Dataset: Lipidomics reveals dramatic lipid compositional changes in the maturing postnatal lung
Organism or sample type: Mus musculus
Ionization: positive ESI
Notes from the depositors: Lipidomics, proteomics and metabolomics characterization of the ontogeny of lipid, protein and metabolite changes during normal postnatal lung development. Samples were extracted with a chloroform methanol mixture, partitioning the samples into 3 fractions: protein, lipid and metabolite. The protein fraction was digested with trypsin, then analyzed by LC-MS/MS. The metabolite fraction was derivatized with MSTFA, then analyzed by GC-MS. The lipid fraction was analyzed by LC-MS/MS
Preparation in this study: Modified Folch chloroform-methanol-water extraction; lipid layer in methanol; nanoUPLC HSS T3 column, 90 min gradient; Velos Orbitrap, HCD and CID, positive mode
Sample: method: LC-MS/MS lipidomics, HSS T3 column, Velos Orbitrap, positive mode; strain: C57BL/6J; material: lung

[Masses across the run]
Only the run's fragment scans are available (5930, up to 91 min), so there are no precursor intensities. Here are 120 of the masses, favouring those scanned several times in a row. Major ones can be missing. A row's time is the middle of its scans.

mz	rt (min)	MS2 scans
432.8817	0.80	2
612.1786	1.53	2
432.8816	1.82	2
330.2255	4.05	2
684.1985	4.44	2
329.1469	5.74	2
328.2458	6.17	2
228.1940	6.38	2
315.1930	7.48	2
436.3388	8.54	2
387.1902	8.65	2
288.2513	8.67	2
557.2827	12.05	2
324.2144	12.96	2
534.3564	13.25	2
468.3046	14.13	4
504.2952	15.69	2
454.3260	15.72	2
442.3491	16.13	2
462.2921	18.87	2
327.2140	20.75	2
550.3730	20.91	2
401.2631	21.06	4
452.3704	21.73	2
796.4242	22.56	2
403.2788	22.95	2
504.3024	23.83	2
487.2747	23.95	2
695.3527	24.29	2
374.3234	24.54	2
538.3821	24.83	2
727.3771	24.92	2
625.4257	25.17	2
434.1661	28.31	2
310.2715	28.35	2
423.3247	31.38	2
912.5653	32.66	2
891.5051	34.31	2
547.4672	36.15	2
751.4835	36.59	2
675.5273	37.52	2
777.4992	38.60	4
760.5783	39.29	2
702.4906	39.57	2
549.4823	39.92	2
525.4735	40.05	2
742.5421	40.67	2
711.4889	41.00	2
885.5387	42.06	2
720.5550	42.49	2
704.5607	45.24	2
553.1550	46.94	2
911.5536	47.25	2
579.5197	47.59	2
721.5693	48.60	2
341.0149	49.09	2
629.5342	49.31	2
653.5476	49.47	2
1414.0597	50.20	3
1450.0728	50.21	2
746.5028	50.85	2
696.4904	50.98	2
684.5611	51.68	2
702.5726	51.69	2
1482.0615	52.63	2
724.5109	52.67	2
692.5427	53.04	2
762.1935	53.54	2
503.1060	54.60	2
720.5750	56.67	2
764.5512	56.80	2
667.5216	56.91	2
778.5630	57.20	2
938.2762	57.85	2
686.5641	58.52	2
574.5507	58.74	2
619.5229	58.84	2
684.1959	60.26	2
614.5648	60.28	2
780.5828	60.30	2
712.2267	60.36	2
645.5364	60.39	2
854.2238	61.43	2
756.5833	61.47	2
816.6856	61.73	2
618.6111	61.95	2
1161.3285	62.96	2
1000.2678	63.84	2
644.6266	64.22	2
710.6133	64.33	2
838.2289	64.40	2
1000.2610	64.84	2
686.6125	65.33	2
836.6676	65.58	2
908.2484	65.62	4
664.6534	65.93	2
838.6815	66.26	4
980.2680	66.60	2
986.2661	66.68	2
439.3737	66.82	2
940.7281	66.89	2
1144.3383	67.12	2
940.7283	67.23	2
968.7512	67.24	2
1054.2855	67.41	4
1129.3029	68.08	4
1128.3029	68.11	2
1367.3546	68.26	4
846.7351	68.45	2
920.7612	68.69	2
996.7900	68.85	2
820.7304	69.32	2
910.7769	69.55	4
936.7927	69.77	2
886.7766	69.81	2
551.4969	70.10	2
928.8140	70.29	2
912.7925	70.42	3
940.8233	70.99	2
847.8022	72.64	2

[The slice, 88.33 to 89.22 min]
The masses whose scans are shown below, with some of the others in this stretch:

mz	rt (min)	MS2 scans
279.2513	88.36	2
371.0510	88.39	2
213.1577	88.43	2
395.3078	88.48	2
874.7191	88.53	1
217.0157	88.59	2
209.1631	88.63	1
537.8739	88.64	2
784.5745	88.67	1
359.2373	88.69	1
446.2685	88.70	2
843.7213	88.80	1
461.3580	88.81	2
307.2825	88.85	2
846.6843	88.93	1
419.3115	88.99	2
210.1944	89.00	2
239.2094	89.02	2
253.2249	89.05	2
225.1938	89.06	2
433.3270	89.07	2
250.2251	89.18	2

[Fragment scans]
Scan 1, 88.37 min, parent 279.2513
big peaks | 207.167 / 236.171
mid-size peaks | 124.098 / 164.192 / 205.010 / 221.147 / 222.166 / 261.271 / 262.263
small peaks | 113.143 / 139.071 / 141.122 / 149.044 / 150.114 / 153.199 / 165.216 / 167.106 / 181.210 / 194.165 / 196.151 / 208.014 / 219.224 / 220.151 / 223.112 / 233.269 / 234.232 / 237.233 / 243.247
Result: Ion formula probably C16H31N4+. A better scan would help confirm this. Much of the strong signal is not assigned to this ion.

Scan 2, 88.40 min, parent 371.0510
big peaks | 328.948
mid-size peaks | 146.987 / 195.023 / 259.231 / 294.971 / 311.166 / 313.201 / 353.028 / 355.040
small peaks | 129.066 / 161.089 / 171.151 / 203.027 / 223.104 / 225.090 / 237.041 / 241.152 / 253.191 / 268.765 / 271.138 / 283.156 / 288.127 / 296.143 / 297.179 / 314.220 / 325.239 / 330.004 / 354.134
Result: Reads as metal adduct ion. A better scan would help confirm this. Confidence 0.76.

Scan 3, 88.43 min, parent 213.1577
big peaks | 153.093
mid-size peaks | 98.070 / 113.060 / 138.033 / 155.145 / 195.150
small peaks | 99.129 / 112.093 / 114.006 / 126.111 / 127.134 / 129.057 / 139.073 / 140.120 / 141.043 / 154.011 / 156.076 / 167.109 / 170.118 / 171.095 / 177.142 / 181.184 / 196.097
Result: Ion formula C11H21N2O2+; adduct and structure open. A better scan would help confirm this. Much of the strong signal is not assigned to this ion.

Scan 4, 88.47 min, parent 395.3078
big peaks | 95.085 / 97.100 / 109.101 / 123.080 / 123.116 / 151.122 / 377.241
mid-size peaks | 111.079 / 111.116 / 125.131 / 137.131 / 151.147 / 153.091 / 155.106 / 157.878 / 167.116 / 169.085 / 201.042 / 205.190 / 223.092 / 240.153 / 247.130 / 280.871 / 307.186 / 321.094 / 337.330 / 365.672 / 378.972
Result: Low-mass fragments fit 155.106 C9H15O2+, 151.147 C11H19+, 151.122 C9H15N2+, 137.131 C10H17+, 125.131 C9H17+, 123.116 C9H15+, 123.080 C8H11O+, 111.116 C8H15+, 109.101 C8H13+, 97.100 C7H13+, 95.085 C7H11+.

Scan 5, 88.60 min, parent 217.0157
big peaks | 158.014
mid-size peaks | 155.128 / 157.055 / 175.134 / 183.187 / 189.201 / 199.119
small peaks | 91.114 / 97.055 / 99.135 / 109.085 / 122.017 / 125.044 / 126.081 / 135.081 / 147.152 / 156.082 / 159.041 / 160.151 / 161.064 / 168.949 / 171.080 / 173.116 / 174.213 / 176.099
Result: Not annotated.

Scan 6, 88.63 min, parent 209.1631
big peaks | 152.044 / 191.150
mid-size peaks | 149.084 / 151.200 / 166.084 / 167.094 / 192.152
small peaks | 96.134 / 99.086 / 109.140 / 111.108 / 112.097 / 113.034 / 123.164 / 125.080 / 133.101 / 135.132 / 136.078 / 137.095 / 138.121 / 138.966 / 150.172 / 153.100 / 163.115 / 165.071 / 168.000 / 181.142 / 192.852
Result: Ion formula probably C12H21N2O+. Much of the strong signal is not assigned to this ion.

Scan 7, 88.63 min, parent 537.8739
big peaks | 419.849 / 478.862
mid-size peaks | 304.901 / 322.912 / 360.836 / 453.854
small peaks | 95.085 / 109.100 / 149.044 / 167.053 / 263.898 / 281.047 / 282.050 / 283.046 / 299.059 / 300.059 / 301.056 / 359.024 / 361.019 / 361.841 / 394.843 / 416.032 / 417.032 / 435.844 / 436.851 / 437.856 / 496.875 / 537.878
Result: Reads as inorganic or metal-containing ion. Confidence 0.80.

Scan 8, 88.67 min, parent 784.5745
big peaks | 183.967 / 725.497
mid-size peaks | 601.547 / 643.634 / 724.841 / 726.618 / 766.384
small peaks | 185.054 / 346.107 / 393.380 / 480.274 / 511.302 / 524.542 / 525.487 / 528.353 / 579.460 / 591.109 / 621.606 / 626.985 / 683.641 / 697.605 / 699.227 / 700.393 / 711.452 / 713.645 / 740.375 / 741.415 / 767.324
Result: Ion formula probably C42H84NNaO8P+. This ion alone may not settle the call.

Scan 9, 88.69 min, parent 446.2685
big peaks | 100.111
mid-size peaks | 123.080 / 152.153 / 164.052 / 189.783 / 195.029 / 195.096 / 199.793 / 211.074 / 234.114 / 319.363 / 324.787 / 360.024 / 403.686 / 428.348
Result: Low-mass fragments fit 123.080 C8H11O+, 100.111 C6H14N+.

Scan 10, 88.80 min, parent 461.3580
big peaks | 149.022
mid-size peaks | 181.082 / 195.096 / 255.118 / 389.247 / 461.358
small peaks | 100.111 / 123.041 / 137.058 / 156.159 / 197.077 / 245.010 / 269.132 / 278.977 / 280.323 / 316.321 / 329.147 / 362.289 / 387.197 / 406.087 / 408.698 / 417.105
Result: C29H49O4+; most likely C29H48O4 as [M+H]+. No structure assigned. Confidence 0.77. Class: Benzene and substituted derivatives.
Peak assignments:
- 137.058 C8H9O2+
- 149.022 C8H5O3+
- 461.358 C29H49O4+ (precursor)
Possible structures for C29H48O4 [M+H]+ (probability):
- 1-O-decyl 2-O-undecyl benzene-1,2-dicarboxylate, CCCCCCCCCCCOC(=O)c1ccccc1C(=O)OCCCCCCCCCC (0.20)
- 2-henicosoxycarbonylbenzoic acid, CCCCCCCCCCCCCCCCCCCCCOC(=O)c1ccccc1C(=O)O (0.07)
- not listed (0.73)

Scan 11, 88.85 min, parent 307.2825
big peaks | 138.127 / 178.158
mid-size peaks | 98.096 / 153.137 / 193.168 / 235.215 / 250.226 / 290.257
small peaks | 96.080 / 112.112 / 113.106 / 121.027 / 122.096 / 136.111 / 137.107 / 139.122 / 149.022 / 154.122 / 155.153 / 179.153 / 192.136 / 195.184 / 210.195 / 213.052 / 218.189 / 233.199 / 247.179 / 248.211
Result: C18H35N4+; most likely C18H34N4 as [M+H]+. No structure assigned. Confidence 0.99.
Peak assignments:
- 98.096 C6H12N+
- 138.127 C9H16N+
- 139.122 C8H15N2+
- 153.137 C9H17N2+
- 178.158 C12H20N+
- 179.153 C11H19N2+
- 193.168 C12H21N2+
- 195.184 C12H23N2+
- 210.195 C12H24N3+ (C6H11N lost)
- 218.189 C15H24N+ (C3H11N3 lost)
- 235.215 C15H27N2+ (C3H8N2 lost)
- 250.226 C15H28N3+ (C3H7N lost)
- 290.257 C18H32N3+ (NH3 lost)
Possible structures for C18H34N4 [M+H]+ (probability):
- CC1(C)CC(=NN=C2CC(C)(C)NC(C)(C)C2)CC(C)(C)N1 (0.22)
- CCC1CC(=NN=C2CC(C)(C)NC(C)(C)C2)CC(C)(C)N1 (0.09)
- not listed (0.69)

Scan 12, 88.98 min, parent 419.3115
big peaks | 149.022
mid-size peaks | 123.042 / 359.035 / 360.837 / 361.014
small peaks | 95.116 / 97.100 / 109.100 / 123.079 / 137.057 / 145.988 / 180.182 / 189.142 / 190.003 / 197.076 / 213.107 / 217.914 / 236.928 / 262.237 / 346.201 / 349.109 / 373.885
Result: Tentatively Diisononyl phthalate, CC(C)CCCCCCOC(=O)c1ccccc1C(=O)OCCCCCCC(C)C or a related isomer (C26H42O4, [M+H]+). Confidence 0.53.
Peak assignments:
- 97.100 C7H13+
- 109.100 C8H13+
- 123.079 C8H11O+
- 149.022 C8H5O3+
Possible structures for C26H42O4 [M+H]+ (probability):
- Diisononyl phthalate, CC(C)CCCCCCOC(=O)c1ccccc1C(=O)OCCCCCCC(C)C (0.24)
- not listed (0.76)

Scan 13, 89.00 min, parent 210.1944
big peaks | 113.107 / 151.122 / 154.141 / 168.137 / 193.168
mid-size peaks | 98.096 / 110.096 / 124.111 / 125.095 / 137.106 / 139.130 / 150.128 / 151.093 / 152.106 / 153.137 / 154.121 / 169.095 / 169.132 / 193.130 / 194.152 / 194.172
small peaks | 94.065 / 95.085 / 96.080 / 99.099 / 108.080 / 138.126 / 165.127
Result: Ion formula C12H24N3+; adduct and structure open. A better scan would help confirm this. Much of the strong signal is not assigned to this ion.

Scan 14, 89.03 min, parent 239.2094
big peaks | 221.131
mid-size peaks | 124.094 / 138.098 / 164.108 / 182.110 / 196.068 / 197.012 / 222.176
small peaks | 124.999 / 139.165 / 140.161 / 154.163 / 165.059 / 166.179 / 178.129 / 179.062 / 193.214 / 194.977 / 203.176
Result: Ion formula C14H27N2O+; adduct and structure open. A better scan would help confirm this. Much of the strong signal is not assigned to this ion.

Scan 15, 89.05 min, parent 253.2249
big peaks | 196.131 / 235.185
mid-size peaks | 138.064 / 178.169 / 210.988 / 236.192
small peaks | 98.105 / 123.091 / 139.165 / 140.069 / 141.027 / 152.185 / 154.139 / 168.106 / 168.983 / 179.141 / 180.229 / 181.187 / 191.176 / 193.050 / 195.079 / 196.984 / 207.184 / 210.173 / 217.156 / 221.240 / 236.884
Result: Ion formula C15H29N2O+; adduct and structure open. A better scan would help confirm this. Much of the strong signal is not assigned to this ion.

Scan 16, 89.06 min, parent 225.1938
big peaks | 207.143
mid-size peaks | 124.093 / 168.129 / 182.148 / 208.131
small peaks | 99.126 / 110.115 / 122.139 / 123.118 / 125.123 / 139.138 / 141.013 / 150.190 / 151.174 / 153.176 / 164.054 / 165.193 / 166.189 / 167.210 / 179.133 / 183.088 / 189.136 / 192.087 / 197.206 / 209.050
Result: Ion formula C13H25N2O+; adduct and structure open. A better scan would help confirm this. Much of the strong signal is not assigned to this ion.

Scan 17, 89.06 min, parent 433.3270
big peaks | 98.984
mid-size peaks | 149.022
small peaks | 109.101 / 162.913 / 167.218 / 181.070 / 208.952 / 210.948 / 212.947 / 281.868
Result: Ion formula probably C27H45O4+. Much of the strong signal is not assigned to this ion.

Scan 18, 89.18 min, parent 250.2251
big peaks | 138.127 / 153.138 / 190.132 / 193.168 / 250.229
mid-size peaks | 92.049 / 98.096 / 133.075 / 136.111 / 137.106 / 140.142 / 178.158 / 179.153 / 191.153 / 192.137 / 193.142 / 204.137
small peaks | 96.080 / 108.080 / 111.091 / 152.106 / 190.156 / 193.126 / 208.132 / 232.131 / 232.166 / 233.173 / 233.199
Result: Mass differences fit C3H9N to 191.153. Low-mass fragments fit 153.138 C9H17N2+, 140.142 C9H18N+, 138.127 C9H16N+, 137.106 C8H13N2+, 111.091 C6H11N2+, 98.096 C6H12N+.

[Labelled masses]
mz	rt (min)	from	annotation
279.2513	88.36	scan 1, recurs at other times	tentatively C16H31N4+ (the spectrum may be mixed) (perhaps background, or a peak's tail)
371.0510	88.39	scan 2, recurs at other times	probably a metal adduct ion (perhaps background, or a peak's tail)
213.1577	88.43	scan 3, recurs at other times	probably C11H21N2O2+ (the spectrum may be mixed) (perhaps background, or a peak's tail)
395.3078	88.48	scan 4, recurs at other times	unknown (perhaps background, or a peak's tail)
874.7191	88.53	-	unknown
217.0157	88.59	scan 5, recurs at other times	unknown (perhaps background, or a peak's tail)
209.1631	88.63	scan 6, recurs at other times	tentatively C12H21N2O+ (the spectrum may be mixed) (perhaps background, or a peak's tail)
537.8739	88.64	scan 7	probably an inorganic or metal-containing ion
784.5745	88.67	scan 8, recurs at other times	tentatively C42H84NNaO8P+ (perhaps background, or a peak's tail)
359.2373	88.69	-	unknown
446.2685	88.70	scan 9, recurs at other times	unknown (perhaps background, or a peak's tail)
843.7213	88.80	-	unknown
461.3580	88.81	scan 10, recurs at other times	probably C29H48O4 [M+H]+ (perhaps background, or a peak's tail)
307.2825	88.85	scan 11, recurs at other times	probably C18H34N4 [M+H]+ (perhaps background, or a peak's tail)
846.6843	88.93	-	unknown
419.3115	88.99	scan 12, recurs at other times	tentatively Diisononyl phthalate or an isomer, C26H42O4 [M+H]+, usually a lab contaminant (perhaps background, or a peak's tail)
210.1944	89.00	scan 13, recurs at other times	probably C12H24N3+ (the spectrum may be mixed) (perhaps background, or a peak's tail)
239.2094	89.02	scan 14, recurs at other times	probably C14H27N2O+ (the spectrum may be mixed) (perhaps background, or a peak's tail)
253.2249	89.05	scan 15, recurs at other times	probably C15H29N2O+ (the spectrum may be mixed) (perhaps background, or a peak's tail)
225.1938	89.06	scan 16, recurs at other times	probably C13H25N2O+ (the spectrum may be mixed) (perhaps background, or a peak's tail)
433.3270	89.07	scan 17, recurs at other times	tentatively C27H45O4+ (the spectrum may be mixed) (perhaps background, or a peak's tail)
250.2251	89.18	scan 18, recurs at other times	unknown (perhaps background, or a peak's tail)